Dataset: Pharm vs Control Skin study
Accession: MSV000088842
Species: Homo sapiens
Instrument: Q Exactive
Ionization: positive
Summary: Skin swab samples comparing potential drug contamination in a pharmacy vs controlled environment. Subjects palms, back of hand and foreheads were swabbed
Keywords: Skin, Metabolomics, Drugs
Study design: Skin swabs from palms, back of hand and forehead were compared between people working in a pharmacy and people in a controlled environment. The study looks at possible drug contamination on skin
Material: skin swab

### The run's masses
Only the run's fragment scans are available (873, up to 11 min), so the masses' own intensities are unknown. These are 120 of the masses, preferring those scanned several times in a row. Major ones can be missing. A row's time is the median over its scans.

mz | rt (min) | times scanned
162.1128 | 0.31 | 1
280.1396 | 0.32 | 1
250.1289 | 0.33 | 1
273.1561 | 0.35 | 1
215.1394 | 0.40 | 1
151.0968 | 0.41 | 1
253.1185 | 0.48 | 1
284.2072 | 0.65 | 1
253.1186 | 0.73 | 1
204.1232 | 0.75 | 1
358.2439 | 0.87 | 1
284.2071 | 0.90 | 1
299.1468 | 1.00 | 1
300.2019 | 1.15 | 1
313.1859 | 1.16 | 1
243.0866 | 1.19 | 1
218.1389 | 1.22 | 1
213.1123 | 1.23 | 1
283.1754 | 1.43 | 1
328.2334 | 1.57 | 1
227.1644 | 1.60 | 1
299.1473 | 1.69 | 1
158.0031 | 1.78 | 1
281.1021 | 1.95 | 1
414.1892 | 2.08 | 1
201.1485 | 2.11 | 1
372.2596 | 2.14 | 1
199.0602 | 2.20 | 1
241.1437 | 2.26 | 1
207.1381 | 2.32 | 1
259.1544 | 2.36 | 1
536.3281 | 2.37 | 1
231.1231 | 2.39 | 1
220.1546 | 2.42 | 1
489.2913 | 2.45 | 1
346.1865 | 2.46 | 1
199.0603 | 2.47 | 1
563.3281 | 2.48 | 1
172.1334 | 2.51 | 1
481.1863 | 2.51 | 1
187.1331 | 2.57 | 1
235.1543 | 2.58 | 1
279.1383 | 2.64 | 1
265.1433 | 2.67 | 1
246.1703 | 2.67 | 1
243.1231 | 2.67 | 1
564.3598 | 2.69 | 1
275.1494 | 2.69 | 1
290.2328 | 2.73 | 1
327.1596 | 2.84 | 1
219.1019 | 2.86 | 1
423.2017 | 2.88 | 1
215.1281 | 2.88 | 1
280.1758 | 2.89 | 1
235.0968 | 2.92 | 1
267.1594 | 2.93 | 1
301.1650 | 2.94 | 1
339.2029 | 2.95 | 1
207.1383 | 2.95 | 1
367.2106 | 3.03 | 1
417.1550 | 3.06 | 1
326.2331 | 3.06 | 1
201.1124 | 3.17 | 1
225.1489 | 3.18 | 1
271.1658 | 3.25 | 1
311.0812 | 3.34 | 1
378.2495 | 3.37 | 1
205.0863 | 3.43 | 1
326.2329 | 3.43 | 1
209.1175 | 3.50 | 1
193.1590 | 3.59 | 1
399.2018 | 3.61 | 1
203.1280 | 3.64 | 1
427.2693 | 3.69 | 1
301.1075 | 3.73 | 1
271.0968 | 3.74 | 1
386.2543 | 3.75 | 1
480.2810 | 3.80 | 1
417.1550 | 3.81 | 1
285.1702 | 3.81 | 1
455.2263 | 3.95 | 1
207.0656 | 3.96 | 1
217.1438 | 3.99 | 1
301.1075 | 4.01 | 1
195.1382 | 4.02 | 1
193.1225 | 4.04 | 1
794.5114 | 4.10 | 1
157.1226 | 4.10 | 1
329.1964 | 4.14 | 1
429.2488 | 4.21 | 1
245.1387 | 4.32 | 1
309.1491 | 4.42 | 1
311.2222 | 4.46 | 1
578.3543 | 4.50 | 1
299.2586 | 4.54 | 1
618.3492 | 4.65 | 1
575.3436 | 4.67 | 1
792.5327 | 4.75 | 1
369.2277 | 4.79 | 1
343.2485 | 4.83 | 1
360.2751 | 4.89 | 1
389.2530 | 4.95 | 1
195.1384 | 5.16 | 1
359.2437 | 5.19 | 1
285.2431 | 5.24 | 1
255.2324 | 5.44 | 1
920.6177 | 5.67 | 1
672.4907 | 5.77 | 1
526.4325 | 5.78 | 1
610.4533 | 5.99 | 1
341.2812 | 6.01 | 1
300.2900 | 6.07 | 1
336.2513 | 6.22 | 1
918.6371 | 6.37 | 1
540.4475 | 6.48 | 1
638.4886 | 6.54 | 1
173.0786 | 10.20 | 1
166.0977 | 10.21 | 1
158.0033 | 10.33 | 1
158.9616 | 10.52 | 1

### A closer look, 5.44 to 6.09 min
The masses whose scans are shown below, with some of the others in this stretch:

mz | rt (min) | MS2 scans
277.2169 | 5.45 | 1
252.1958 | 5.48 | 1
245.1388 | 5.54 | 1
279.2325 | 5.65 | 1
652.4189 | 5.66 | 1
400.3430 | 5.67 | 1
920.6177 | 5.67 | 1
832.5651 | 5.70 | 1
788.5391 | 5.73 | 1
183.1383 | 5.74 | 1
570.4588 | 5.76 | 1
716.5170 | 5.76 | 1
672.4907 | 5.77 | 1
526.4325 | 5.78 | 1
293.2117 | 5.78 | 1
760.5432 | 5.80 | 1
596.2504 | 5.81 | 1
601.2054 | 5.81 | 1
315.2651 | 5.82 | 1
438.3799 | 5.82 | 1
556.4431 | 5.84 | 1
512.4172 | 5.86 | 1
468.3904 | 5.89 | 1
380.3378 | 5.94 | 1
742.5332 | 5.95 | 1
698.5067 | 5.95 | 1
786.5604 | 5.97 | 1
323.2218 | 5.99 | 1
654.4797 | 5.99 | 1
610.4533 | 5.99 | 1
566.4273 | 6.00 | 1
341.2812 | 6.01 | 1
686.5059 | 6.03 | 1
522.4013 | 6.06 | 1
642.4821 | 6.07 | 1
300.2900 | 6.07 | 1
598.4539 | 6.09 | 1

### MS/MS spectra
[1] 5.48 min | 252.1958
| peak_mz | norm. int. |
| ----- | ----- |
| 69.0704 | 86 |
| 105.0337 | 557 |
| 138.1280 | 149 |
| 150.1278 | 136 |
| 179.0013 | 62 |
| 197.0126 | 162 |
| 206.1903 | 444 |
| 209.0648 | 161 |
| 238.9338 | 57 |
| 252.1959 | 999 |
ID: Ion formula C15H26NO2+; adduct and structure open. Likely class: Carboxylic acids and derivatives.
Peak assignments:
- 69.0704 C5H9+
- 105.0337 C7H5O+
- 138.1280 C9H16N+
- 150.1278 C10H16N+
- 206.1903 C14H24N+ loss of CH2O2
- 252.1959 C15H26NO2+ precursor

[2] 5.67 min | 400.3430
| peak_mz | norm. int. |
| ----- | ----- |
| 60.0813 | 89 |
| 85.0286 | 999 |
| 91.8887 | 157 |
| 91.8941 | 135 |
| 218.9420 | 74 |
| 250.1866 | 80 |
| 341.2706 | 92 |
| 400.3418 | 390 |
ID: Fragments are those of a acylcarnitine. Mass fits CAR 16:0, C23H45NO4, as [M+H]+.
Peak assignments:
- 60.0813 C3H10N+
- 85.0286 C4H5O2+
- 400.3418 C23H46NO4+ precursor

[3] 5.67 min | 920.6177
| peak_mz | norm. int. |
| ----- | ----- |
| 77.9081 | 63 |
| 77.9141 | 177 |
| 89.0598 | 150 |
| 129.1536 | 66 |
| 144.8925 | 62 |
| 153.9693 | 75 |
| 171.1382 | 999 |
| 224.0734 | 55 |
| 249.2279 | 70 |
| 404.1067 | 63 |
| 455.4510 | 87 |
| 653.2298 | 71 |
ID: Small ions: 171.1382 C10H19O2+, 89.0598 C4H9O2+. No formula scored well. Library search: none.

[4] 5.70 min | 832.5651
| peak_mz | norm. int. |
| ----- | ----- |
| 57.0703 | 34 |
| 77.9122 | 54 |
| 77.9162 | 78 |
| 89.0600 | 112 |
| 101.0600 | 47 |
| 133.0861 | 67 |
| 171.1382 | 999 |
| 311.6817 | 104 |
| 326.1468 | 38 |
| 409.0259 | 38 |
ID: Small ions: 171.1382 C10H19O2+, 133.0861 C6H13O3+, 89.0600 C4H9O2+. No formula scored well. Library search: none.

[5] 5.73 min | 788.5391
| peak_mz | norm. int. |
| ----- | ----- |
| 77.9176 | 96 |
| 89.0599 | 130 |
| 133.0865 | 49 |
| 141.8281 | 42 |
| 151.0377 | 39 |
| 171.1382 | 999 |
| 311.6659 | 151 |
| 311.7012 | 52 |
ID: Small ions: 171.1382 C10H19O2+, 89.0599 C4H9O2+. No formula scored well. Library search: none.

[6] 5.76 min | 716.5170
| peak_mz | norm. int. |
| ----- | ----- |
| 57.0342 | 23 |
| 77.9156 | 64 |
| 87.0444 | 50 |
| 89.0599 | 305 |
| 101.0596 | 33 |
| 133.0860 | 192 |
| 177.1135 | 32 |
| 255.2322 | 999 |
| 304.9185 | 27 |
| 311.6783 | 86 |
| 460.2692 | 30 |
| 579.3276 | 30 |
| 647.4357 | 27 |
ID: C35H74NO13+; most likely C35H70O13 as [M+NH4]+. No structure assigned.
Peak assignments:
- 87.0444 C4H7O2+
- 89.0599 C4H9O2+
- 133.0860 C6H13O3+
- 255.2322 C16H31O2+

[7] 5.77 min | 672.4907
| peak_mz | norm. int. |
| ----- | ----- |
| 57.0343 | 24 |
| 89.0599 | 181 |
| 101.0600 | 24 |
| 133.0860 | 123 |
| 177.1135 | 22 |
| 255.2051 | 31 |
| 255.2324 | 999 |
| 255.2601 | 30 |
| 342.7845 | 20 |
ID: Best ion formula, uncertain: C33H70NO12+.
Peak assignments:
- 89.0599 C4H9O2+
- 133.0860 C6H13O3+
- 255.2324 C16H31O2+

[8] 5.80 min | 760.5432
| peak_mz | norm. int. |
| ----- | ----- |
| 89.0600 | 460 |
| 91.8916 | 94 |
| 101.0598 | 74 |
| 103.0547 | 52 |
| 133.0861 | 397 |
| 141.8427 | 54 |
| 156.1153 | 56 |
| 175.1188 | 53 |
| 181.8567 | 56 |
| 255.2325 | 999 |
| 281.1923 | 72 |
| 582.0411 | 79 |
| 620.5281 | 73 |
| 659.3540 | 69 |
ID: Small ions: 133.0861 C6H13O3+, 103.0547 C8H7+, 101.0598 C5H9O2+, 89.0600 C4H9O2+. No formula scored well. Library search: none.

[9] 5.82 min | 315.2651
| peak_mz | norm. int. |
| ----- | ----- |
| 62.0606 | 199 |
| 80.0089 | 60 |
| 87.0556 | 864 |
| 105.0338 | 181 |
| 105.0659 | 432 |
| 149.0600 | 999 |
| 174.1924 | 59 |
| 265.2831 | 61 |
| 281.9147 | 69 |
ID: Tentative formulas, best first: C17H35N2O3+ 0.69. The first would be C17H34N2O3 as [M+H]+. Assuming C17H35N2O3+: assigned ions: 149.0600 C9H9O2+, 105.0659 C3H9N2O2+, 105.0338 C7H5O+, 87.0556 C3H7N2O+, 62.0606 C2H8NO+. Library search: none.

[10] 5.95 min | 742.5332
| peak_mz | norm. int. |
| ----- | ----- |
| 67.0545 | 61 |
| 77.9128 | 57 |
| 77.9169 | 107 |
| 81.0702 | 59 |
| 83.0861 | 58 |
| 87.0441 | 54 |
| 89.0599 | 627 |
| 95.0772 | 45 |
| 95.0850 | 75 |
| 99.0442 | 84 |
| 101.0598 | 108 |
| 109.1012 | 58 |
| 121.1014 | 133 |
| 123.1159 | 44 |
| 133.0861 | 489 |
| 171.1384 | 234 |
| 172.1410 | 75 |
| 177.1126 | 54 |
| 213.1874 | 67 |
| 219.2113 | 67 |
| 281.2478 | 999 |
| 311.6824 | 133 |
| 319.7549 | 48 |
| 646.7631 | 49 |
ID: Small ions: 171.1384 C10H19O2+, 133.0861 C6H13O3+, 121.1014 C9H13+, 109.1012 C8H13+, 101.0598 C5H9O2+, 99.0442 C5H7O2+, 89.0599 C4H9O2+, 87.0441 C4H7O2+, 83.0861 C6H11+, 81.0702 C6H9+, 67.0545 C5H7+. No formula scored well. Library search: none.

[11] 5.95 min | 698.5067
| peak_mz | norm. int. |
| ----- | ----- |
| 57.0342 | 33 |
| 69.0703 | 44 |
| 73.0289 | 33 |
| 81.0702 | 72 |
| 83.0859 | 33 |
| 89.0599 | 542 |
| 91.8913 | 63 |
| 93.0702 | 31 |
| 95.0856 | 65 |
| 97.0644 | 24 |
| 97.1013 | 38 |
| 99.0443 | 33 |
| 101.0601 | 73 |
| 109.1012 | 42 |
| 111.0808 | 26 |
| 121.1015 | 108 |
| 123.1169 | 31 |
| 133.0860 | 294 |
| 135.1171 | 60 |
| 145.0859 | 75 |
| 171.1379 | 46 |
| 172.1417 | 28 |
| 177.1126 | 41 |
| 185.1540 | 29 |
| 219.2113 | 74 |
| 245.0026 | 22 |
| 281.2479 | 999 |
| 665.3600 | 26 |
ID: Best ion formula, uncertain: C35H72NO12+. Another ion of the same compound would help confirm this.
Peak assignments:
- 69.0703 C5H9+
- 81.0702 C6H9+
- 89.0599 C4H9O2+
- 95.0856 C7H11+
- 101.0601 C5H9O2+
- 109.1012 C8H13+
- 121.1015 C9H13+
- 133.0860 C6H13O3+
- 135.1171 C10H15+
- 145.0859 C7H13O3+
- 171.1379 C10H19O2+
- 177.1126 C8H17O4+
- 219.2113 C16H27+
- 281.2479 C18H33O2+

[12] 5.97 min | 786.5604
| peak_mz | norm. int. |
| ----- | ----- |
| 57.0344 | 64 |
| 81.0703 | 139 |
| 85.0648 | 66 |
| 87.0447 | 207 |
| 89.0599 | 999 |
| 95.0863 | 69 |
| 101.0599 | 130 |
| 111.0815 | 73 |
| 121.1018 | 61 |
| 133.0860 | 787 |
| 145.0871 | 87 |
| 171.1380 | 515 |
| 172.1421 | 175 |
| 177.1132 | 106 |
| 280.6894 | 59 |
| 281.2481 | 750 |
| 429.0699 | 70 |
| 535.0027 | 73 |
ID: Small ions: 171.1380 C10H19O2+, 133.0860 C6H13O3+, 121.1018 C9H13+, 101.0599 C5H9O2+, 89.0599 C4H9O2+, 85.0648 C5H9O+, 81.0703 C6H9+. No formula scored well. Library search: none.

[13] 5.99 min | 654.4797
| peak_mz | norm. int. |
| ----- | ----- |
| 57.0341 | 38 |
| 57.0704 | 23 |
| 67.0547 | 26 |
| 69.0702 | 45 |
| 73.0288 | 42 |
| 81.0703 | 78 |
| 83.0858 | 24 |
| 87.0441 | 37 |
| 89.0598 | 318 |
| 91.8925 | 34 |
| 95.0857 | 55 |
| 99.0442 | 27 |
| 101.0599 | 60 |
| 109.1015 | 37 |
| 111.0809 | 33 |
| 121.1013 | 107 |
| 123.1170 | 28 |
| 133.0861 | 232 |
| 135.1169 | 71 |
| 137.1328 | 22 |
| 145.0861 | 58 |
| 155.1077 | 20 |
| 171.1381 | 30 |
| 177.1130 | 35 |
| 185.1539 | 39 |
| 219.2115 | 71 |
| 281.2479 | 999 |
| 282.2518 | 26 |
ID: Best ion formula, uncertain: C33H68NO11+. Another ion of the same compound would help confirm this.
Peak assignments:
- 69.0702 C5H9+
- 73.0288 C3H5O2+
- 81.0703 C6H9+
- 89.0598 C4H9O2+
- 95.0857 C7H11+
- 101.0599 C5H9O2+
- 121.1013 C9H13+
- 133.0861 C6H13O3+
- 135.1169 C10H15+
- 145.0861 C7H13O3+
- 219.2115 C16H27+
- 281.2479 C18H33O2+

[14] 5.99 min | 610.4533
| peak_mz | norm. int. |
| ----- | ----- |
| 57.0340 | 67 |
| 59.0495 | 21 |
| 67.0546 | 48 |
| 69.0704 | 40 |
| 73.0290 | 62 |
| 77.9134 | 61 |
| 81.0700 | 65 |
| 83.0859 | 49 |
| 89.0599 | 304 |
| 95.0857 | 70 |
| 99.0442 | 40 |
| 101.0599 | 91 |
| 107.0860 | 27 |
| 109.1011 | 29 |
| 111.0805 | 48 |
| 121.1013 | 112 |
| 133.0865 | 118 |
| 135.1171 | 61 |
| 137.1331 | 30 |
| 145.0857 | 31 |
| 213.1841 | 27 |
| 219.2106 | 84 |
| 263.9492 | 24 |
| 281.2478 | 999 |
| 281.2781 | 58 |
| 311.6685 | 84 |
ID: Best ion formula, uncertain: C31H64NO10+. Another ion of the same compound would help confirm this.
Peak assignments:
- 57.0340 C3H5O+
- 67.0546 C5H7+
- 73.0290 C3H5O2+
- 81.0700 C6H9+
- 83.0859 C6H11+
- 89.0599 C4H9O2+
- 95.0857 C7H11+
- 99.0442 C5H7O2+
- 101.0599 C5H9O2+
- 111.0805 C7H11O+
- 121.1013 C9H13+
- 133.0865 C6H13O3+
- 135.1171 C10H15+
- 219.2106 C16H27+
- 281.2478 C18H33O2+

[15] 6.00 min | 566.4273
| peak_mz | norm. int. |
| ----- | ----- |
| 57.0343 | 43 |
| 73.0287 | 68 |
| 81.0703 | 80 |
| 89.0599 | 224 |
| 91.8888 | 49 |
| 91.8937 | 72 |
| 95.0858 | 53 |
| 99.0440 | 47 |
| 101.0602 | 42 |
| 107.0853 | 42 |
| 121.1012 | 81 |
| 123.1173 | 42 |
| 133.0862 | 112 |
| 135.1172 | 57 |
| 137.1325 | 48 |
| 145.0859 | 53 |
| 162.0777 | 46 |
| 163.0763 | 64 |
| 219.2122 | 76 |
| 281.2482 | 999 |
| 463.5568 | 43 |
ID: Tentative formulas, best first: C29H60NO9+ 0.70. Assuming C29H60NO9+: assigned product ions: 281.2482 C18H33O2+, 163.0763 C10H11O2+, 145.0859 C7H13O3+, 137.1325 C10H17+, 135.1172 C10H15+, 133.0862 C6H13O3+, 123.1173 C9H15+, 121.1012 C9H13+, 107.0853 C8H11+, 101.0602 C5H9O2+, 99.0440 C5H7O2+, 95.0858 C7H11+, 89.0599 C4H9O2+, 81.0703 C6H9+, 73.0287 C3H5O2+, 57.0343 C3H5O+. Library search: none.

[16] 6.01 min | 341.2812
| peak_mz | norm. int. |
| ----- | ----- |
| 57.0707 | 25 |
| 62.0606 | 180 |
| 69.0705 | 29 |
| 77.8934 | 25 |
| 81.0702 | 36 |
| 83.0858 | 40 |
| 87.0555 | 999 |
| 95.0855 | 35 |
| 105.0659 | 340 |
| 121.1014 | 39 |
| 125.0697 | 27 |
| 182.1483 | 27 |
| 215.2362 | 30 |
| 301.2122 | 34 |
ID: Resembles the [M+H-H2O]+ spectrum of 3-hydroxyhexadecanoyl GABA (CCCCCCCCCCCCCC(O)CC(=O)NCCCC(=O)O, m/z 340.2846); the precursor differs by +N -CH. 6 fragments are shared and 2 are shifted. That gives C19H37N2O3+. Treat the relationship as a lead only.
Peak assignments:
- 57.0707 C4H9+
- 69.0705 C5H9+
- 81.0702 C6H9+
- 83.0858 C6H11+
- 87.0555 C3H7N2O+
- 95.0855 C7H11+
- 105.0659 C3H9N2O2+
- 121.1014 C9H13+

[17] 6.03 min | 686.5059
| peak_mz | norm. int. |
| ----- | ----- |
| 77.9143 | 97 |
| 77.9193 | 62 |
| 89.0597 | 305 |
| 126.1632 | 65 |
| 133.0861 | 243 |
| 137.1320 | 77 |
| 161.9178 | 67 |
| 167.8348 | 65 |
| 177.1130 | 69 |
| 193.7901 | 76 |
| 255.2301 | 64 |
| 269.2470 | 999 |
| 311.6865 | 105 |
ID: Tentatively CCCCCCCCCCCCCC(=O)OCCOCCOCCOCCOCCOCCOCCOCCOCCOCCO or a related isomer (C34H68O12, [M+NH4]+). This scan alone may not settle the call.
Peak assignments:
- 89.0597 C4H9O2+
- 133.0861 C6H13O3+
- 137.1320 C10H17+
- 177.1130 C8H17O4+
- 269.2470 C17H33O2+

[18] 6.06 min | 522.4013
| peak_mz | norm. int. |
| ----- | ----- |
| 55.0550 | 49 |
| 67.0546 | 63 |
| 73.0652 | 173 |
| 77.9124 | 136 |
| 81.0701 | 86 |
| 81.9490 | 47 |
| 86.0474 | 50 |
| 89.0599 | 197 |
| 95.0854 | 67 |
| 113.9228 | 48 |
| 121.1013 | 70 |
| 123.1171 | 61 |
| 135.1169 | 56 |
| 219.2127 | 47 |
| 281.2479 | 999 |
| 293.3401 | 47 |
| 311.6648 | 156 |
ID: Tentative formulas, best first: C27H56NO8+ 0.54. The first would be C27H52O8 as [M+NH4]+. Assuming C27H56NO8+: assigned ions: 281.2479 C18H33O2+, 135.1169 C10H15+, 123.1171 C9H15+, 121.1013 C9H13+, 95.0854 C7H11+, 81.0701 C6H9+, 73.0652 C4H9O+, 67.0546 C5H7+, 55.0550 C4H7+. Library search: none.

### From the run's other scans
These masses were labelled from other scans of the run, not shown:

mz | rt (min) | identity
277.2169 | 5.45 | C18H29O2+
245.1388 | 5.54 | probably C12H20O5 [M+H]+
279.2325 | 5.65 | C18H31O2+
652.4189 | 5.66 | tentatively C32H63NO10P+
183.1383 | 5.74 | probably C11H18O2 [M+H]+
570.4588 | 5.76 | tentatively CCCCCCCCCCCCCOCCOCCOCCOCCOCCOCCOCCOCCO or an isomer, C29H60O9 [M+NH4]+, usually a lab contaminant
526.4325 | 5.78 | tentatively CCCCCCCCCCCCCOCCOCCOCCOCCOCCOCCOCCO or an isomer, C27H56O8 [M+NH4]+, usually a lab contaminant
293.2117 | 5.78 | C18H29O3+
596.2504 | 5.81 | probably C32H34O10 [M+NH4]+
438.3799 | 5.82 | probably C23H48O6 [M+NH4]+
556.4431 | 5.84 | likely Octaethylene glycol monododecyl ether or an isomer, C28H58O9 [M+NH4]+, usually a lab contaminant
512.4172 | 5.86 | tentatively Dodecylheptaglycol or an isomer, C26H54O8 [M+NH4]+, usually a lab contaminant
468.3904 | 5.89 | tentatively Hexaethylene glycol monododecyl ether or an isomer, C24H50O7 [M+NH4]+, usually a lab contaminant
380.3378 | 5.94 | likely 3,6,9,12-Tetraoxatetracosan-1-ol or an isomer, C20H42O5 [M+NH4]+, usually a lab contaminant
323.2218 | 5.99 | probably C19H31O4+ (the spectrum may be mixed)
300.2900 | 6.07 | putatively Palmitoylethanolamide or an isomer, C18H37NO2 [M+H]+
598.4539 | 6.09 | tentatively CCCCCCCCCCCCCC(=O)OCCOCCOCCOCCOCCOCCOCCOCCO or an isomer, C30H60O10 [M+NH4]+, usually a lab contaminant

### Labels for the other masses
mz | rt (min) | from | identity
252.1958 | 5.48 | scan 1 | C15H26NO2+
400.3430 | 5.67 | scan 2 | CAR 16:0, C23H45NO4 [M+H]+
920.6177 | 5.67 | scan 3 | unknown
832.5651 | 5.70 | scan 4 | unknown
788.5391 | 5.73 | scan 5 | unknown
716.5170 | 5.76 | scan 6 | probably C35H70O13 [M+NH4]+
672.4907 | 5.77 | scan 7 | tentatively C33H70NO12+
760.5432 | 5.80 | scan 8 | unknown
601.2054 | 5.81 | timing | probably [M+Na]+ of the molecule that gives 596.2504 (C32H34O10)
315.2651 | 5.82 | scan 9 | unknown
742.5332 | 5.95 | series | probably a PEG-type polymer or detergent, one of a series with steps of C2H4O
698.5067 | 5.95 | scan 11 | tentatively C35H72NO12+, in a PEG-type series, so probably a contaminant
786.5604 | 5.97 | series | probably a PEG-type polymer or detergent, one of a series with steps of C2H4O
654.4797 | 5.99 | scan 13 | tentatively C33H68NO11+, in a PEG-type series, so probably a contaminant
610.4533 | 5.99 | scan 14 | tentatively C31H64NO10+, in a PEG-type series, so probably a contaminant
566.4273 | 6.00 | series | probably a PEG-type polymer or detergent, one of a series with steps of C2H4O
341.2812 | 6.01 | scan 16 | C19H37N2O3+
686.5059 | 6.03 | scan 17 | tentatively CCCCCCCCCCCCCC(=O)OCCOCCOCCOCCOCCOCCOCCOCCOCCOCCO or an isomer, C34H68O12 [M+NH4]+, usually a lab contaminant
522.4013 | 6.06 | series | probably a PEG-type polymer or detergent, one of a series with steps of C2H4O
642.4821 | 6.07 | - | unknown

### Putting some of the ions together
- At 5.81 min, 2 masses probably come from one molecule, C32H34O10: 596.2504 [M+NH4]+ and 601.2054 [M+Na]+.